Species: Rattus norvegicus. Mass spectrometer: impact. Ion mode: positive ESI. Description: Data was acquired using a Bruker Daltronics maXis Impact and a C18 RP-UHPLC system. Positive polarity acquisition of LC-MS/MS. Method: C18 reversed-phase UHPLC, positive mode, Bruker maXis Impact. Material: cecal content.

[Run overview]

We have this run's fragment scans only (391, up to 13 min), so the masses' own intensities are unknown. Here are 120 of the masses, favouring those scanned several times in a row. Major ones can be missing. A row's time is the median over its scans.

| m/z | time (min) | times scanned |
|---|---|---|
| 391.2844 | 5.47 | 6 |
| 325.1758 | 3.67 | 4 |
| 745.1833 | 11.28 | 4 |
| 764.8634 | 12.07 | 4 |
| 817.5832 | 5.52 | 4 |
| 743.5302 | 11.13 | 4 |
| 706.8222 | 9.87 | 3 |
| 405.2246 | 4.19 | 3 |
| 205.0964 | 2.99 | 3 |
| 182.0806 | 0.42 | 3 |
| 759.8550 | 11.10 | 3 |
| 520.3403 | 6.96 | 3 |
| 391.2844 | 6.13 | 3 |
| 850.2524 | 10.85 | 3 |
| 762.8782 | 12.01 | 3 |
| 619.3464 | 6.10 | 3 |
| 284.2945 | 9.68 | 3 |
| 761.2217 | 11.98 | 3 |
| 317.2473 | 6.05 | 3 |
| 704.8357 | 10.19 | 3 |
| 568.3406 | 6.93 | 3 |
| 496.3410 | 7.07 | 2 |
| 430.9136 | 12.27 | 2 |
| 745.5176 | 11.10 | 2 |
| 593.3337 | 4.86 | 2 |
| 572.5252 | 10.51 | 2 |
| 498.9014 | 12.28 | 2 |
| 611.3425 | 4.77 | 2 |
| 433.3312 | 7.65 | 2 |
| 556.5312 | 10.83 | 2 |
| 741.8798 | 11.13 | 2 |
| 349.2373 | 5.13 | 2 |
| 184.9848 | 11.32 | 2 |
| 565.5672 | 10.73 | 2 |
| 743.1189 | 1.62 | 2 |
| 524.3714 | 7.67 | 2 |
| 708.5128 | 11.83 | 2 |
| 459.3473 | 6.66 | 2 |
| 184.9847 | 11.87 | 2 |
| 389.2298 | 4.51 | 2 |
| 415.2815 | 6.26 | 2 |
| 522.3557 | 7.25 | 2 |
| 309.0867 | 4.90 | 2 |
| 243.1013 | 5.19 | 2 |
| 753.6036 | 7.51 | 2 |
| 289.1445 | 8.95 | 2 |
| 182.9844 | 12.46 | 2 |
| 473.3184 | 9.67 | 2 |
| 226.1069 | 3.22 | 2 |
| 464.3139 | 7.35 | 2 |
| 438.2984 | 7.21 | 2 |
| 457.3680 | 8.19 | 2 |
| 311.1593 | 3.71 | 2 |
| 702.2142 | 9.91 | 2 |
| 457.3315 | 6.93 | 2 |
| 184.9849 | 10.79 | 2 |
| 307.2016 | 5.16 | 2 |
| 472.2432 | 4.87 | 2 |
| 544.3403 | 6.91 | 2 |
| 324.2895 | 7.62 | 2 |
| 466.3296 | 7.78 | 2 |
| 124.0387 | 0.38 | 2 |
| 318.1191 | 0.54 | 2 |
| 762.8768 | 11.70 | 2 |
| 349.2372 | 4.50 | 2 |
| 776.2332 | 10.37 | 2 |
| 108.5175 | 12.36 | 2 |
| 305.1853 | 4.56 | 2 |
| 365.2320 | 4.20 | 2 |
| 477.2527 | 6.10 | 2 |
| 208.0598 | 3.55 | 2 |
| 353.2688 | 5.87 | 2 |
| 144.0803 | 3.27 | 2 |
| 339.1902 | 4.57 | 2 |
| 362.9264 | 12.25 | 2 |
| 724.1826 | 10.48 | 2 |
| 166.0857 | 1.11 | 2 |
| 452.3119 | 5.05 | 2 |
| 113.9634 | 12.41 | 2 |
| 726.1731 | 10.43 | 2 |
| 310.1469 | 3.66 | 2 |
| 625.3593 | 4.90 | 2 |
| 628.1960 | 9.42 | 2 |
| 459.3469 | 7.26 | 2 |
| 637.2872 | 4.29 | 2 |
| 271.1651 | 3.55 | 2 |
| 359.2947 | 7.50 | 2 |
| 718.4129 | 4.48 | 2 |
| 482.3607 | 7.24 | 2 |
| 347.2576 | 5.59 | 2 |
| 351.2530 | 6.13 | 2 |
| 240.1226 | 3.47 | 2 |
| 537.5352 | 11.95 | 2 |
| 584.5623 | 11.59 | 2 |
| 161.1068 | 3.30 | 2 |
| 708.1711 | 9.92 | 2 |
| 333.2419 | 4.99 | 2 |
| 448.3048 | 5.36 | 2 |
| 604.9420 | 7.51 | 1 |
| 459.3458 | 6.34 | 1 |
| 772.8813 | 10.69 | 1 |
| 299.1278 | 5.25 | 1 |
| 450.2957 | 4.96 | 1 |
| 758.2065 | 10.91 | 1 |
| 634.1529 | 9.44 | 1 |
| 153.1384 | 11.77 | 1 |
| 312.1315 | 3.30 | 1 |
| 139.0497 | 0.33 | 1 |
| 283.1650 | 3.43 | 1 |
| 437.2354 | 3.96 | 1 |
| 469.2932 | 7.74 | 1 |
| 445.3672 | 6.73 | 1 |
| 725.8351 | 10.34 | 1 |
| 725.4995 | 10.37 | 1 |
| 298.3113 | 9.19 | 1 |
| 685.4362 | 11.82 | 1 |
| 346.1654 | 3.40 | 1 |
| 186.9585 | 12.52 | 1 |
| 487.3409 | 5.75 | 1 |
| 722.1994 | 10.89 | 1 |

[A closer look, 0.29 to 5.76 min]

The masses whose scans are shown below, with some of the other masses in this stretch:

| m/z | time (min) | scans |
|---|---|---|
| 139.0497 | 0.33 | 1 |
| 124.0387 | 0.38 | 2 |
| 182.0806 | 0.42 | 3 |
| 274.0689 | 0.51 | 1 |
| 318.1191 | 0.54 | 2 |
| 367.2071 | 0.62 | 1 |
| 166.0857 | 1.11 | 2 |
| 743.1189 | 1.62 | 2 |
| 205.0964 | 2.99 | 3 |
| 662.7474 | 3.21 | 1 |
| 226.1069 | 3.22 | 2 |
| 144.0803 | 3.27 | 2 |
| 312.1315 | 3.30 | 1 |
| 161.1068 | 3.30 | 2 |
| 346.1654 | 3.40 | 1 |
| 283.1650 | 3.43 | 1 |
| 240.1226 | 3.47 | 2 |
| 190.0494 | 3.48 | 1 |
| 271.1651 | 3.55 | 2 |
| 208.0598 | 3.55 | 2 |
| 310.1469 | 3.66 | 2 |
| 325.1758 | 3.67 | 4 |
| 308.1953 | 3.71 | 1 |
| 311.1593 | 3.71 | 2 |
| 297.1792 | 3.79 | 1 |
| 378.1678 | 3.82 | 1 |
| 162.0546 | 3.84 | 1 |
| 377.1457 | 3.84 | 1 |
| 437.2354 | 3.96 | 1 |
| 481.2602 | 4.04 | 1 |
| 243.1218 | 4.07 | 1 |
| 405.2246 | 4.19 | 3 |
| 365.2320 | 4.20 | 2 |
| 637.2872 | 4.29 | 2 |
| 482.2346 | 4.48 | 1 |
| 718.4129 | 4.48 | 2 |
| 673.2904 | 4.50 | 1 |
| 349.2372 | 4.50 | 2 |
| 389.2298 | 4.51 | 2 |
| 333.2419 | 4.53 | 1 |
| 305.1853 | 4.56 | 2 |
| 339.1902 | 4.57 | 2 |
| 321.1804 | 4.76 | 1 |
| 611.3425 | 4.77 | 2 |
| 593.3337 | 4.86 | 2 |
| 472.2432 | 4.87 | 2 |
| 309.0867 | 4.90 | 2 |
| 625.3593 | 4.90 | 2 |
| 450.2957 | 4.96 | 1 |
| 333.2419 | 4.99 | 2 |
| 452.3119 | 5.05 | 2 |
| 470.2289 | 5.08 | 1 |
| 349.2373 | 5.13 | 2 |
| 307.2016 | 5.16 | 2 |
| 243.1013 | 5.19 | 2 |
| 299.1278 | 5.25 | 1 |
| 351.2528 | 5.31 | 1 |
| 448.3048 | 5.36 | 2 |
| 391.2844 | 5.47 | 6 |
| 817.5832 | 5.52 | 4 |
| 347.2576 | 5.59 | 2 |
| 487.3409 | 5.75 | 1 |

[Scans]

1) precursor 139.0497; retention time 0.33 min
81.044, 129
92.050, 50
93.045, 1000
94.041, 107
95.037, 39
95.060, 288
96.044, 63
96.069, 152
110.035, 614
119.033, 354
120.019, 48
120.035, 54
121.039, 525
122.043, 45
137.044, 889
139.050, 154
[M+H]+ of C6H6N2O2, probably Urocanic acid, O=C(O)C=Cc1cnc[nH]1.

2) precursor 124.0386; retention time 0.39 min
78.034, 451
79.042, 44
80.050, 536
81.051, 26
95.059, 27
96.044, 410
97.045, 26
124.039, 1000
[M+H]+ of C6H5NO2, probably nicotinic acid, O=C(O)c1cccnc1. Likely class: Pyridines and derivatives.
Fragment ions: 78.034 C5H4N+; 80.050 C5H6N+; 96.044 C5H6NO+; 124.039 precursor
Chance of each structure for C6H5NO2 [M+H]+: nicotinic acid, O=C(O)c1cccnc1: 0.89; none of these: 0.11

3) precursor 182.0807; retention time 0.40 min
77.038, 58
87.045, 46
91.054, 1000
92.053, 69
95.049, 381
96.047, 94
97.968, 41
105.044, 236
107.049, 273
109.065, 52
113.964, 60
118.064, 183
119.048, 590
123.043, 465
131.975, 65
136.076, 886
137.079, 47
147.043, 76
Neutral formula C9H11NO3 ([M+H]+); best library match Tyrosine, SMILES NC(Cc1ccc(O)cc1)C(=O)O.
Fragment ions: 77.038 C6H5+ phenyl; 91.054 C7H7+ benzyl/tropylium; 95.049 C6H7O+ from *c1ccc(O)cc1; 107.049 C7H7O+ hydroxybenzyl; 109.065 C7H9O+ from *Cc1ccc(O)cc1; 118.064 C8H8N+; 123.043 C7H7O2+; 136.076 C8H10NO+ tyrosine immonium; 147.043 C9H7O2+

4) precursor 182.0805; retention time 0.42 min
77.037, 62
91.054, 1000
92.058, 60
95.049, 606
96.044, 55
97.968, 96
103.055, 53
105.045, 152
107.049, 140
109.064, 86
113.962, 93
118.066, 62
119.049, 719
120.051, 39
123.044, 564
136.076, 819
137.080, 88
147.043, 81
Level 2: Tyrosine | C9H11NO3 | [M+H]+ | NC(Cc1ccc(O)cc1)C(=O)O. Class: Organic acids and derivatives / Carboxylic acids and derivatives.
Fragment ions: 91.054 C7H7+ benzyl/tropylium; 95.049 C6H7O+ from *c1ccc(O)cc1; 103.055 C8H7+; 107.049 C7H7O+ hydroxybenzyl; 109.064 C7H9O+ from *Cc1ccc(O)cc1; 118.066 C8H8N+; 119.049 C8H7O+; 123.044 C7H7O2+; 136.076 C8H10NO+ tyrosine immonium; 147.043 C9H7O2+

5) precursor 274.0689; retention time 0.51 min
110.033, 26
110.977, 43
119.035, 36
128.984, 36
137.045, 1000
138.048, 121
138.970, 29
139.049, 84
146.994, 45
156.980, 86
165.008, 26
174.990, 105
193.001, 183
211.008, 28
Ion formula probably C9H17KNO6+. This ion alone may not settle the call.

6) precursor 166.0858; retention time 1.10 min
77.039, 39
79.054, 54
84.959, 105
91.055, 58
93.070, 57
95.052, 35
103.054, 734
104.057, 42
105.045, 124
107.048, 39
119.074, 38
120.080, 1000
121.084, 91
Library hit: Phenylalanine; C9H11NO2; [M+H]+; NC(Cc1ccccc1)C(=O)O.
Fragment ions: 79.054 C6H7+ from *c1ccccc1; 91.055 C7H7+ benzyl/tropylium; 93.070 C7H9+ from *Cc1ccccc1; 103.054 C8H7+; 120.080 C8H10N+ phenylalanine immonium

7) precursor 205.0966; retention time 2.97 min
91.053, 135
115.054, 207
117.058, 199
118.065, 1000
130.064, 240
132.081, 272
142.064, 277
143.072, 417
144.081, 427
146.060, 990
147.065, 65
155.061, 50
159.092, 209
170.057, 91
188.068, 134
Level 2: Tryptophan | C11H12N2O2 | [M+H]+ | NC(Cc1c[nH]c2ccccc12)C(=O)O.
Fragment ions: 91.053 C7H7+; 115.054 C9H7+; 118.065 C8H8N+ from *c1c[nH]c2ccccc12; 130.064 C9H8N+ indolylmethyl (quinolinium); 132.081 C9H10N+ from *Cc1c[nH]c2ccccc12; 143.072 C10H9N+•; 144.081 C10H10N+; 146.060 C9H8NO+; 159.092 C10H11N2+ tryptophan immonium

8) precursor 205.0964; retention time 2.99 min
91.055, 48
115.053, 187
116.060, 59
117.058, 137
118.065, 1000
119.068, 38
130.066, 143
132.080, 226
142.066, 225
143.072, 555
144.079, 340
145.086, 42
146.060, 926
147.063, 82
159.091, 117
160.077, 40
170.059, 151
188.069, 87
[M+H]+ of Tryptophan (C11H12N2O2); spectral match. NC(Cc1c[nH]c2ccccc12)C(=O)O.
Fragment ions: 115.053 C9H7+; 117.058 C8H7N+•; 118.065 C8H8N+ from *c1c[nH]c2ccccc12; 130.066 C9H8N+ indolylmethyl (quinolinium); 132.080 C9H10N+ from *Cc1c[nH]c2ccccc12; 142.066 C10H8N+; 143.072 C10H9N+•; 146.060 C9H8NO+; 159.091 C10H11N2+ tryptophan immonium; 170.059 C11H8NO+

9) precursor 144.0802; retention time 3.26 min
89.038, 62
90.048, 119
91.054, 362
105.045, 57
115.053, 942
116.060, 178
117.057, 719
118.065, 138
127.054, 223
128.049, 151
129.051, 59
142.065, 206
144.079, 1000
Composition C10H10N+; not identified further. Likely class: Indoles and derivatives.
Fragment ions: 89.038 C7H5+; 91.054 C7H7+; 115.053 C9H7+; 117.057 C8H7N+•; 118.065 C8H8N+; 127.054 C10H7+; 128.049 C9H6N+; 144.079 precursor

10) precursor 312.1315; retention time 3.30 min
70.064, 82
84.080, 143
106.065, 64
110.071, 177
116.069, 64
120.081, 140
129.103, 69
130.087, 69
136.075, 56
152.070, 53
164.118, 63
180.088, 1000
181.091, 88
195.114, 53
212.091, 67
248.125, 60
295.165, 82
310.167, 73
Mass differences fit C5H8O4 to 180.088. Fragments with one fitting formula: 152.070 C8H10NO2+, 130.087 C6H12NO2+, 120.081 C8H10N+, 106.065 C7H8N+, 84.080 C5H10N+.

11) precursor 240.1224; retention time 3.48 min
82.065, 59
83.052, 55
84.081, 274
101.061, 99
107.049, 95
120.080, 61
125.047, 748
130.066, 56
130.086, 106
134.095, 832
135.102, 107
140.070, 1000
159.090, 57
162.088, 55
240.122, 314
Likely formula C12H17NO4 ([M+H]+, ion C12H18NO4+).
Fragment ions: 82.065 C5H8N+; 84.081 C5H10N+; 107.049 C7H7O+; 120.080 C8H10N+; 125.047 C6H7NO2+•; 130.086 C6H12NO2+; 134.095 C9H12N+; 135.102 C6H15O3+; 140.070 C7H10NO2+; 240.122 precursor

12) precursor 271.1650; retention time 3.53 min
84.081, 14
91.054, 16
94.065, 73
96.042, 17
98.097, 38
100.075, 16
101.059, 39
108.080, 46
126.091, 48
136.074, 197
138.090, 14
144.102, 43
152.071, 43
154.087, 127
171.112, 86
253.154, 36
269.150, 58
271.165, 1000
Likely formula C13H22N2O4 ([M+H]+, ion C13H23N2O4+).
Fragment ions: 84.081 C5H10N+; 91.054 C7H7+; 94.065 C6H8N+; 100.075 C5H10NO+; 101.059 C5H9O2+; 108.080 C7H10N+; 126.091 C7H12NO+; 136.074 C8H10NO+; 138.090 C8H12NO+; 144.102 C7H14NO2+; 152.071 C8H10NO2+; 154.087 C8H12NO2+; 171.112 C8H15N2O2+; 253.154 C13H21N2O3+; 271.165 precursor
Chance of each structure for C13H22N2O4 [M+H]+: O=C(O)CCCCN=CCC=NCCCCC(=O)O (in silico): 0.10; none of these: 0.90

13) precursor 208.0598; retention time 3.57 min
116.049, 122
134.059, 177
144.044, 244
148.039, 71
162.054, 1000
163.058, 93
Likely formula C10H9NO4 ([M+H]+, ion C10H10NO4+). Likely class: Indoles and derivatives.
Fragment ions: 116.049 C8H6N+; 134.059 C8H8NO+; 144.044 C9H6NO+; 148.039 C8H6NO2+; 162.054 C9H8NO2+
Chance of each structure for C10H9NO4 [M+H]+: 2-(7-hydroxy-2-oxo-1,3-dihydroindol-3-yl)acetic acid, O=C(O)CC1C(=O)Nc2c(O)cccc21: 0.14; 2-(6-hydroxy-2-oxo-1,3-dihydroindol-3-yl)acetic acid, O=C(O)CC1C(=O)Nc2cc(O)ccc21: 0.05; 2-(5-hydroxy-2-oxo-1,3-dihydroindol-3-yl)acetic acid, O=C(O)CC1C(=O)Nc2ccc(O)cc21 (in silico): 0.03; none of these: 0.78

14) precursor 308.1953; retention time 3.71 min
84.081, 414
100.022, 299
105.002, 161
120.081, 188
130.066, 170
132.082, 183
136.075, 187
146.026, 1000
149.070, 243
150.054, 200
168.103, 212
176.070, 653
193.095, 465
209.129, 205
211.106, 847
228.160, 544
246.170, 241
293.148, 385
Fragments with one fitting formula: 120.081 C8H10N+, 84.081 C5H10N+.

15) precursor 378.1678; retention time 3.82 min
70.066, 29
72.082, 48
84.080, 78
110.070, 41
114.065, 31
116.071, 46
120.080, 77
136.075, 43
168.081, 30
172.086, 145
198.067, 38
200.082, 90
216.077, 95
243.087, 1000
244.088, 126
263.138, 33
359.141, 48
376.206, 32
Fragments with one fitting formula: 120.080 C8H10N+, 84.080 C5H10N+.

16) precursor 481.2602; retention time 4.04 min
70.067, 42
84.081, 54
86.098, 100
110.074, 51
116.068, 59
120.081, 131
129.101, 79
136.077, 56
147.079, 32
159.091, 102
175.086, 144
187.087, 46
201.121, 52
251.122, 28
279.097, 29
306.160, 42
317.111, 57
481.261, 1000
Fragments with one fitting formula: 159.091 C10H11N2+, 120.081 C8H10N+, 84.081 C5H10N+.

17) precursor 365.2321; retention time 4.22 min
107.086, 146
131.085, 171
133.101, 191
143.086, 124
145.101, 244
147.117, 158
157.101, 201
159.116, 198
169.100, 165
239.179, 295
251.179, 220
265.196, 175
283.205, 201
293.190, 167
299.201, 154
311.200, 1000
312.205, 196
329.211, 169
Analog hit: 1beta-Hydroxycholic acid | CC(CCC(=O)O)C1CCC2C3C(O)CC4CC(O)CC(O)C4(C)C3CC(O)C12C | [M+H-H2O]+ | delta -42.0470 | -C3H6. (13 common, 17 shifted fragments) Ion formula C21H33O5+. Treat the relationship as a lead only.
Fragment ions: 131.085 C10H11+; 133.101 C10H13+; 143.086 C11H11+; 145.101 C11H13+; 147.117 C11H15+; 157.101 C12H13+; 159.116 C12H15+; 169.100 C13H13+; 239.179 C18H23+; 251.179 C19H23+; 265.196 C20H25+; 283.205 C20H27O+; 293.190 C21H25O+; 311.200 C21H27O2+; 329.211 C21H29O3+

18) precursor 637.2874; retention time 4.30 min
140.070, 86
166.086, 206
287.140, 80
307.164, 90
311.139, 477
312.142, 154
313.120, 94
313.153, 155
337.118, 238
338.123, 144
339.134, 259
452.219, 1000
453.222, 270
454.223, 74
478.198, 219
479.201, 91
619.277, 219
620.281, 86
Likely formula C33H40N4O9 ([M+H]+, ion C33H41N4O9+).
Fragment ions: 140.070 C7H10NO2+; 166.086 C9H12NO2+; 307.164 C16H23N2O4+; 311.139 C18H19N2O3+; 313.153 C18H21N2O3+; 337.118 C19H17N2O4+; 338.123 C16H20NO7+; 339.134 C19H19N2O4+; 619.277 C33H39N4O8+
Chance of each structure for C33H40N4O9 [M+H]+: CC1=C(CCC(=O)O)C(=Cc2[nH]c(CC3NC(=O)C(C(O)CO)=C3C)c(C)c2CCC(=O)O)N=C1C=C1NC(=O)C(C)=C1CCO (in silico): 0.06; Cc1c(C=O)[nH]c(Cc2[nH]c3c(c2C)C(=O)C(C(=O)O)C3c2[nH]c(CC3NC(=O)C(CO)C3C)c(C)c2CCC(=O)O)c1CCO (in silico): 0.04; none of these: 0.90

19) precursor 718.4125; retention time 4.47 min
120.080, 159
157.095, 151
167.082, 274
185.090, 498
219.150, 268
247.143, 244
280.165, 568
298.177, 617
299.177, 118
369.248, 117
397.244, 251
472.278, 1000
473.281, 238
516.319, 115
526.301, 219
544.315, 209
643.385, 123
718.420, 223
Likely formula C35H55N7O9 ([M+H]+, ion C35H56N7O9+). Likely class: Polypeptides.
Fragment ions: 120.080 C8H10N+; 167.082 C8H11N2O2+; 185.090 C6H11N5O2+•; 247.143 C14H19N2O2+; 280.165 C14H22N3O3+; 718.420 precursor
Chance of each structure for C35H55N7O9 [M+H]+: CC(C)CC(NC(=O)C(CO)NC(=O)C1CCCN1C(=O)C(Cc1ccccc1)NC(=O)C(N)C(C)C)C(=O)NC(C(=O)NCC(=O)O)C(C)C (in silico): 0.14; none of these: 0.86

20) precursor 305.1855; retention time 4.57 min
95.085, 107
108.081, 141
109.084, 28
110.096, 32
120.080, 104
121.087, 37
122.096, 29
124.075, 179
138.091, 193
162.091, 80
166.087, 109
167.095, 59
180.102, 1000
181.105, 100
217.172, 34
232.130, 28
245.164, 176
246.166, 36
Composition C17H25N2O3+; not identified further.
Fragment ions: 95.085 C7H11+; 108.081 C7H10N+; 120.080 C8H10N+; 124.075 C7H10NO+; 138.091 C8H12NO+; 162.091 C10H12NO+; 166.087 C9H12NO2+; 180.102 C10H14NO2+; 245.164 C15H21N2O+

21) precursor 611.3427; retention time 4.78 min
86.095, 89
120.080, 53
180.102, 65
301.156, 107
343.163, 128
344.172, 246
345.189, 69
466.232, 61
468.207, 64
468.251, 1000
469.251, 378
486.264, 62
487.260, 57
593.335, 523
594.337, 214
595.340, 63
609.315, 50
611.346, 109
Likely formula C33H46N4O7 ([M+H]+, ion C33H47N4O7+). Likely class: Tetrapyrroles and derivatives.
Fragment ions: 86.095 C5H12N+; 120.080 C8H10N+; 180.102 C10H14NO2+; 343.163 C19H23N2O4+; 344.172 C19H24N2O4+•; 345.189 C17H29O7+; 466.232 C26H32N3O5+; 468.251 C31H34NO3+; 486.264 C31H36NO4+; 487.260 C30H35N2O4+; 593.335 C33H45N4O6+; 611.346 precursor
Chance of each structure for C33H46N4O7 [M+H]+: CCC1C(C=C2NC(Cc3[nH]c(CC4NC(=O)C(C(C)O)=C4C)c(C)c3CCC(=O)O)=C(CCC(=O)O)C2C)NC(=O)C1C: 0.06; CC=C1C(O)NC(Cc2[nH]c(C=c3[nH]c(=C(O)C4NC(=O)C(C)C4CC)c(C)c3CCC(=O)O)c(CCC(=O)O)c2C)C1C: 0.06; none of these: 0.88

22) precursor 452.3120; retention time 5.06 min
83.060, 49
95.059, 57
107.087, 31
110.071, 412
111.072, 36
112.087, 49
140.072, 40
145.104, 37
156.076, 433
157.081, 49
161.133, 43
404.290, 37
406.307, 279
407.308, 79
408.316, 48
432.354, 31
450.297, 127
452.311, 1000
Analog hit: *NC(Cc1ncc[nH]1)C(=O)O with * = one 18:2 acyl chain | [M+H]+ | delta +34.0055 | +H2O2. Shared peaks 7, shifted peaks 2. So [M+H]+ of C24H41N3O5. The scaffold is a hypothesis.
Fragment ions: 83.060 C4H7N2+; 95.059 C5H7N2+; 110.071 C5H8N3+; 112.087 C5H10N3+; 156.076 C6H10N3O2+; 406.307 C23H40N3O3+; 452.311 precursor

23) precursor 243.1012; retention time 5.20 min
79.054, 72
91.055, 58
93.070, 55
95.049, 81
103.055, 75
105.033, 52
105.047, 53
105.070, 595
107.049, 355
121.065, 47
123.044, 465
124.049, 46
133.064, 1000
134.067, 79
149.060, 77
C15H14O3, seen as [M+H]+. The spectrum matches Equol, Oc1ccc(C2COc3cc(O)ccc3C2)cc1 (MSI level 2). Compound class: Phenylpropanoids and polyketides > Isoflavonoids.
Fragment ions: 79.054 C6H7+; 95.049 C6H7O+ from *c1ccc(O)cc1; 103.055 C8H7+; 105.070 C8H9+; 107.049 C7H7O+ hydroxybenzyl; 123.044 C7H7O2+; 133.064 C9H9O+; 149.060 C9H9O2+ from *C1COc2cc(O)ccc2C1

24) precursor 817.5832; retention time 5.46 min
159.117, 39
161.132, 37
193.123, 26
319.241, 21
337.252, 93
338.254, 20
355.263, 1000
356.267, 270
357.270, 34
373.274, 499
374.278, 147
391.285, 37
Composition C48H81O10+; not identified further.
Fragment ions: 337.252 C24H33O+; 355.263 C24H35O2+; 373.274 C24H37O3+

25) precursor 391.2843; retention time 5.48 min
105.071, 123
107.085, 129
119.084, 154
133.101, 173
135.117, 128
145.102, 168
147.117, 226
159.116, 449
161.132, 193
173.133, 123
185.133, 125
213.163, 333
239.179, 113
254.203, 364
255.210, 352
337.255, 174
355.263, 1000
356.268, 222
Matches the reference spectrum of cholic acid. Formula C24H40O5, ion [M+H-H2O]+, structure CC(CCC(=O)O)C1CCC2C3C(O)CC4CC(O)CCC4(C)C3CC(O)C12C. Alternative with the same formula: 3a,4b,7a-trihydroxy-5b-cholanoic acid (CC(CCC(=O)O)C1CCC2C3C(O)CC4C(O)C(O)CCC4(C)C3CCC12C). Class: Lipids and lipid-like molecules > Steroids and steroid derivatives.
Fragment ions: 107.085 C8H11+; 119.084 C9H11+; 133.101 C10H13+; 135.117 C10H15+; 147.117 C11H15+; 159.116 C12H15+; 161.132 C12H17+; 173.133 C13H17+; 185.133 C14H17+; 213.163 C16H21+; 254.203 C19H26+•; 255.210 C19H27+; 355.263 C24H35O2+

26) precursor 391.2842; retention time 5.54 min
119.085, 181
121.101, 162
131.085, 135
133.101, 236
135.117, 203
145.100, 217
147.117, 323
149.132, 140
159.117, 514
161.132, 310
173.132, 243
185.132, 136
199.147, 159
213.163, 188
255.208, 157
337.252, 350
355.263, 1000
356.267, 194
Likely formula C24H38O4 ([M+H]+, ion C24H39O4+).
Fragment ions: 119.085 C9H11+; 121.101 C9H13+; 131.085 C10H11+; 133.101 C10H13+; 135.117 C10H15+; 145.100 C11H13+; 147.117 C11H15+; 149.132 C11H17+; 159.117 C12H15+; 161.132 C12H17+; 173.132 C13H17+; 185.132 C14H17+; 199.147 C15H19+; 213.163 C16H21+; 337.252 C24H33O+; 355.263 C24H35O2+
Chance of each structure: CC(CCC(=O)O)C1CCC2C3CC(=O)C4CC(O)CCC4(C)C3CCC12C as [M+H]+: 0.16; 3beta,7beta-Dihydroxychol-5-en-24-oic Acid, CC(CCC(=O)O)C1CCC2C3C(O)C=C4CC(O)CCC4(C)C3CCC12C as [M+H]+: 0.06; Muricholic acid, CC(CCC(=O)O)C1CCC2C3C(O)C(O)C4CC(O)CCC4(C)C3CCC12C as [M+H-H2O]+: 0.04; 12alpha-hydroxy-3-oxo-5beta-cholan-24-oate, CC(CCC(=O)O)C1CCC2C3CCC4CC(=O)CCC4(C)C3CC(O)C12C as [M+H]+: 0.04; none of these: 0.70

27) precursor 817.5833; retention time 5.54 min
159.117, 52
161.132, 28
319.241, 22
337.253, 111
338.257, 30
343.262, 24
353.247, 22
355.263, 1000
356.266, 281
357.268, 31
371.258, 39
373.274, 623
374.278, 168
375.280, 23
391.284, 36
Comes out with scan 25, and the two masses fit one molecule, C24H40O5, as [M+H-H2O]+ there and [2M+H]+ here. That would make the ion C48H81O10+.
Fragment ions: 159.117 C12H15+; 337.253 C24H33O+; 355.263 C24H35O2+; 373.274 C24H37O3+

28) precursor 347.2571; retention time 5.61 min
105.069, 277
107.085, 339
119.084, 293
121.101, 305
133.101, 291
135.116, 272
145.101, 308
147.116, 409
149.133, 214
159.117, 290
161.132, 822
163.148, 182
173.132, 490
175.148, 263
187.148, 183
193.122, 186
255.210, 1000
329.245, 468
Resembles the [M+H-2H2O]+ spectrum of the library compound (CC(C(O)CC(=O)O)C1CCC2C3C(O)CC4CC(O)CCC4(C)C3CCC12C, m/z 373.2737); the precursor differs by -C2H2. (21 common, 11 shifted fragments) That gives C22H35O3+. Treat the relationship as a lead only.
Fragment ions: 105.069 C8H9+; 107.085 C8H11+; 119.084 C9H11+; 121.101 C9H13+; 133.101 C10H13+; 135.116 C10H15+; 145.101 C11H13+; 147.116 C11H15+; 149.133 C11H17+; 159.117 C12H15+; 161.132 C12H17+; 163.148 C12H19+; 173.132 C13H17+; 175.148 C13H19+; 187.148 C14H19+; 193.122 C12H17O2+; 255.210 C19H27+; 329.245 C22H33O2+

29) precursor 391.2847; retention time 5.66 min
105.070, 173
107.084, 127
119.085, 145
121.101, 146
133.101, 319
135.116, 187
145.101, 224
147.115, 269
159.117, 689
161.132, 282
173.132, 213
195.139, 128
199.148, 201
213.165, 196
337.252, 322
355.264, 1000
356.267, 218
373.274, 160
Likely formula C24H38O4 ([M+H]+, ion C24H39O4+).
Fragment ions: 105.070 C8H9+; 107.084 C8H11+; 119.085 C9H11+; 121.101 C9H13+; 133.101 C10H13+; 135.116 C10H15+; 145.101 C11H13+; 147.115 C11H15+; 159.117 C12H15+; 161.132 C12H17+; 173.132 C13H17+; 195.139 C12H19O2+; 199.148 C15H19+; 213.165 C16H21+; 337.252 C24H33O+; 355.264 C24H35O2+; 373.274 C24H37O3+
Chance of each structure: CC(CCC(=O)O)C1CCC2C3CC(=O)C4CC(O)CCC4(C)C3CCC12C as [M+H]+: 0.16; 3beta,7beta-Dihydroxychol-5-en-24-oic Acid, CC(CCC(=O)O)C1CCC2C3C(O)C=C4CC(O)CCC4(C)C3CCC12C as [M+H]+: 0.06; Muricholic acid, CC(CCC(=O)O)C1CCC2C3C(O)C(O)C4CC(O)CCC4(C)C3CCC12C as [M+H-H2O]+: 0.04; 12alpha-hydroxy-3-oxo-5beta-cholan-24-oate, CC(CCC(=O)O)C1CCC2C3CCC4CC(=O)CCC4(C)C3CC(O)C12C as [M+H]+: 0.04; none of these: 0.70

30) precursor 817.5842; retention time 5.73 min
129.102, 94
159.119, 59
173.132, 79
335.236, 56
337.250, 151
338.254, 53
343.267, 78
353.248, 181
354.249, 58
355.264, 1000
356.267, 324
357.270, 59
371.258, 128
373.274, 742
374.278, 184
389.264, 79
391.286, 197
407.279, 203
This mass peaks at the same time as that of scan 25, and the two masses fit one molecule, C24H40O5, as [M+H-H2O]+ there and [2M+H]+ here. That would make the ion C48H81O10+.
Fragment ions: 173.132 C13H17+; 335.236 C24H31O+; 337.250 C24H33O+; 353.248 C24H33O2+; 355.264 C24H35O2+; 371.258 C24H35O3+; 373.274 C24H37O3+; 407.279 C24H39O5+

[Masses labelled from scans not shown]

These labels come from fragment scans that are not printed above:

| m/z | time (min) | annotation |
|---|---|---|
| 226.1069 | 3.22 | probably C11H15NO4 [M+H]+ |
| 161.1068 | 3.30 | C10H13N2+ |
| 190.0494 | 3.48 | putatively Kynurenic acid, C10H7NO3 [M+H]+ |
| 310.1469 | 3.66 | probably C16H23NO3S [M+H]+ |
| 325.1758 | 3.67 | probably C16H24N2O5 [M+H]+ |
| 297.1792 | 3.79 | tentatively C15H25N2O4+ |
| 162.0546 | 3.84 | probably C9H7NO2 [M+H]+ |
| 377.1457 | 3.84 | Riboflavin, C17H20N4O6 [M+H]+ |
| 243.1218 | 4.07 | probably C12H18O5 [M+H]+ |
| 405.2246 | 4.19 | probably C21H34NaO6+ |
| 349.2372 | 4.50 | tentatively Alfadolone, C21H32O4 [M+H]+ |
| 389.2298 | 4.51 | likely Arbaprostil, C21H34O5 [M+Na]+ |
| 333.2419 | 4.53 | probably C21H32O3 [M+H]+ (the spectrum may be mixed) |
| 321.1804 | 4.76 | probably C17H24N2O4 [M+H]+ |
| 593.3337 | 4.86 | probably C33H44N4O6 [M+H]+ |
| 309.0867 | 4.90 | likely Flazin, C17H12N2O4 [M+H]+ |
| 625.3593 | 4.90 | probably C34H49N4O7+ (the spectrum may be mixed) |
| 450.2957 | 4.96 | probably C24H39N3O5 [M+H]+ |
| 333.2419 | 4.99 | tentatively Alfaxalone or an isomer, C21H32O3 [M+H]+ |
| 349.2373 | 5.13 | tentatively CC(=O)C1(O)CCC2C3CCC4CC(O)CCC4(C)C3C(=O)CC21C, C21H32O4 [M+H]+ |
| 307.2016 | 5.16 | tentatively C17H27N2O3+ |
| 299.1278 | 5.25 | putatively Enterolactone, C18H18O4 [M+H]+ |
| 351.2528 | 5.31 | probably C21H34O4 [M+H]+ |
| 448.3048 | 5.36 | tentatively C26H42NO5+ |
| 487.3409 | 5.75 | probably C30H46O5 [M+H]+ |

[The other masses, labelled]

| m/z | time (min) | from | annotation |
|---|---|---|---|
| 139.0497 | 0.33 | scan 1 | likely Urocanic acid, C6H6N2O2 [M+H]+ |
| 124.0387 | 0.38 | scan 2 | likely nicotinic acid, C6H5NO2 [M+H]+ |
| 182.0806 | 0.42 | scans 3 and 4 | putatively Tyrosine, C9H11NO3 [M+H]+ |
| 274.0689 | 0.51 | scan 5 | tentatively C9H17KNO6+ |
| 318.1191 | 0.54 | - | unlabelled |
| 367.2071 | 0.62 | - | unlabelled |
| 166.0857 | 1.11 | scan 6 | putatively Phenylalanine, C9H11NO2 [M+H]+ |
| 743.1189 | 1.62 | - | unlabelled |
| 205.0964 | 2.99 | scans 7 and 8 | putatively Tryptophan, C11H12N2O2 [M+H]+ |
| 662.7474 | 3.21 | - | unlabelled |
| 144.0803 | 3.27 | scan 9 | C10H10N+ |
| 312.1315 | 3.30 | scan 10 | unlabelled |
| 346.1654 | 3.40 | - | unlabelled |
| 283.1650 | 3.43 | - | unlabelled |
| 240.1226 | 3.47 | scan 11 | probably C12H17NO4 [M+H]+ |
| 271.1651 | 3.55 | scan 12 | probably C13H22N2O4 [M+H]+ |
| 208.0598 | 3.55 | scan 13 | probably C10H9NO4 [M+H]+ |
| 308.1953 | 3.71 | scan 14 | unlabelled |
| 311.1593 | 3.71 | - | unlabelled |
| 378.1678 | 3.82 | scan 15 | unlabelled |
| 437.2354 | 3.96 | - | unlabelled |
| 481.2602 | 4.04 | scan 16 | unlabelled |
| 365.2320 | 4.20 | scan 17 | C21H33O5+ |
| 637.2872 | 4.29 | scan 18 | probably C33H40N4O9 [M+H]+ |
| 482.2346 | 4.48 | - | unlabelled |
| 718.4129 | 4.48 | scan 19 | probably C35H55N7O9 [M+H]+ |
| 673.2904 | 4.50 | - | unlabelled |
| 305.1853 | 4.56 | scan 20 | C17H25N2O3+ |
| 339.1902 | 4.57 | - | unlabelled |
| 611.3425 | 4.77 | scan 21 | probably C33H46N4O7 [M+H]+ |
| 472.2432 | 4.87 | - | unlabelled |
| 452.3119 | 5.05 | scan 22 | probably C24H41N3O5 [M+H]+ |
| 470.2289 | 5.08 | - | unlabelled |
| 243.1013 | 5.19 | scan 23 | putatively Equol, C15H14O3 [M+H]+ |
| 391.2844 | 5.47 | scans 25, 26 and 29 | putatively cholic acid or an isomer, C24H40O5 [M+H-H2O]+ |
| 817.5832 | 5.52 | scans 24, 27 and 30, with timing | probably [2M+H]+ of the molecule that gives 391.2844 (putatively cholic acid or an isomer) |
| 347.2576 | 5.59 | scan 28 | C22H35O3+ |

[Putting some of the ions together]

- At 5.47 min, 2 masses probably come from one molecule, putatively cholic acid or an isomer (C24H40O5): 391.2844 [M+H-H2O]+ and 817.5832 [2M+H]+.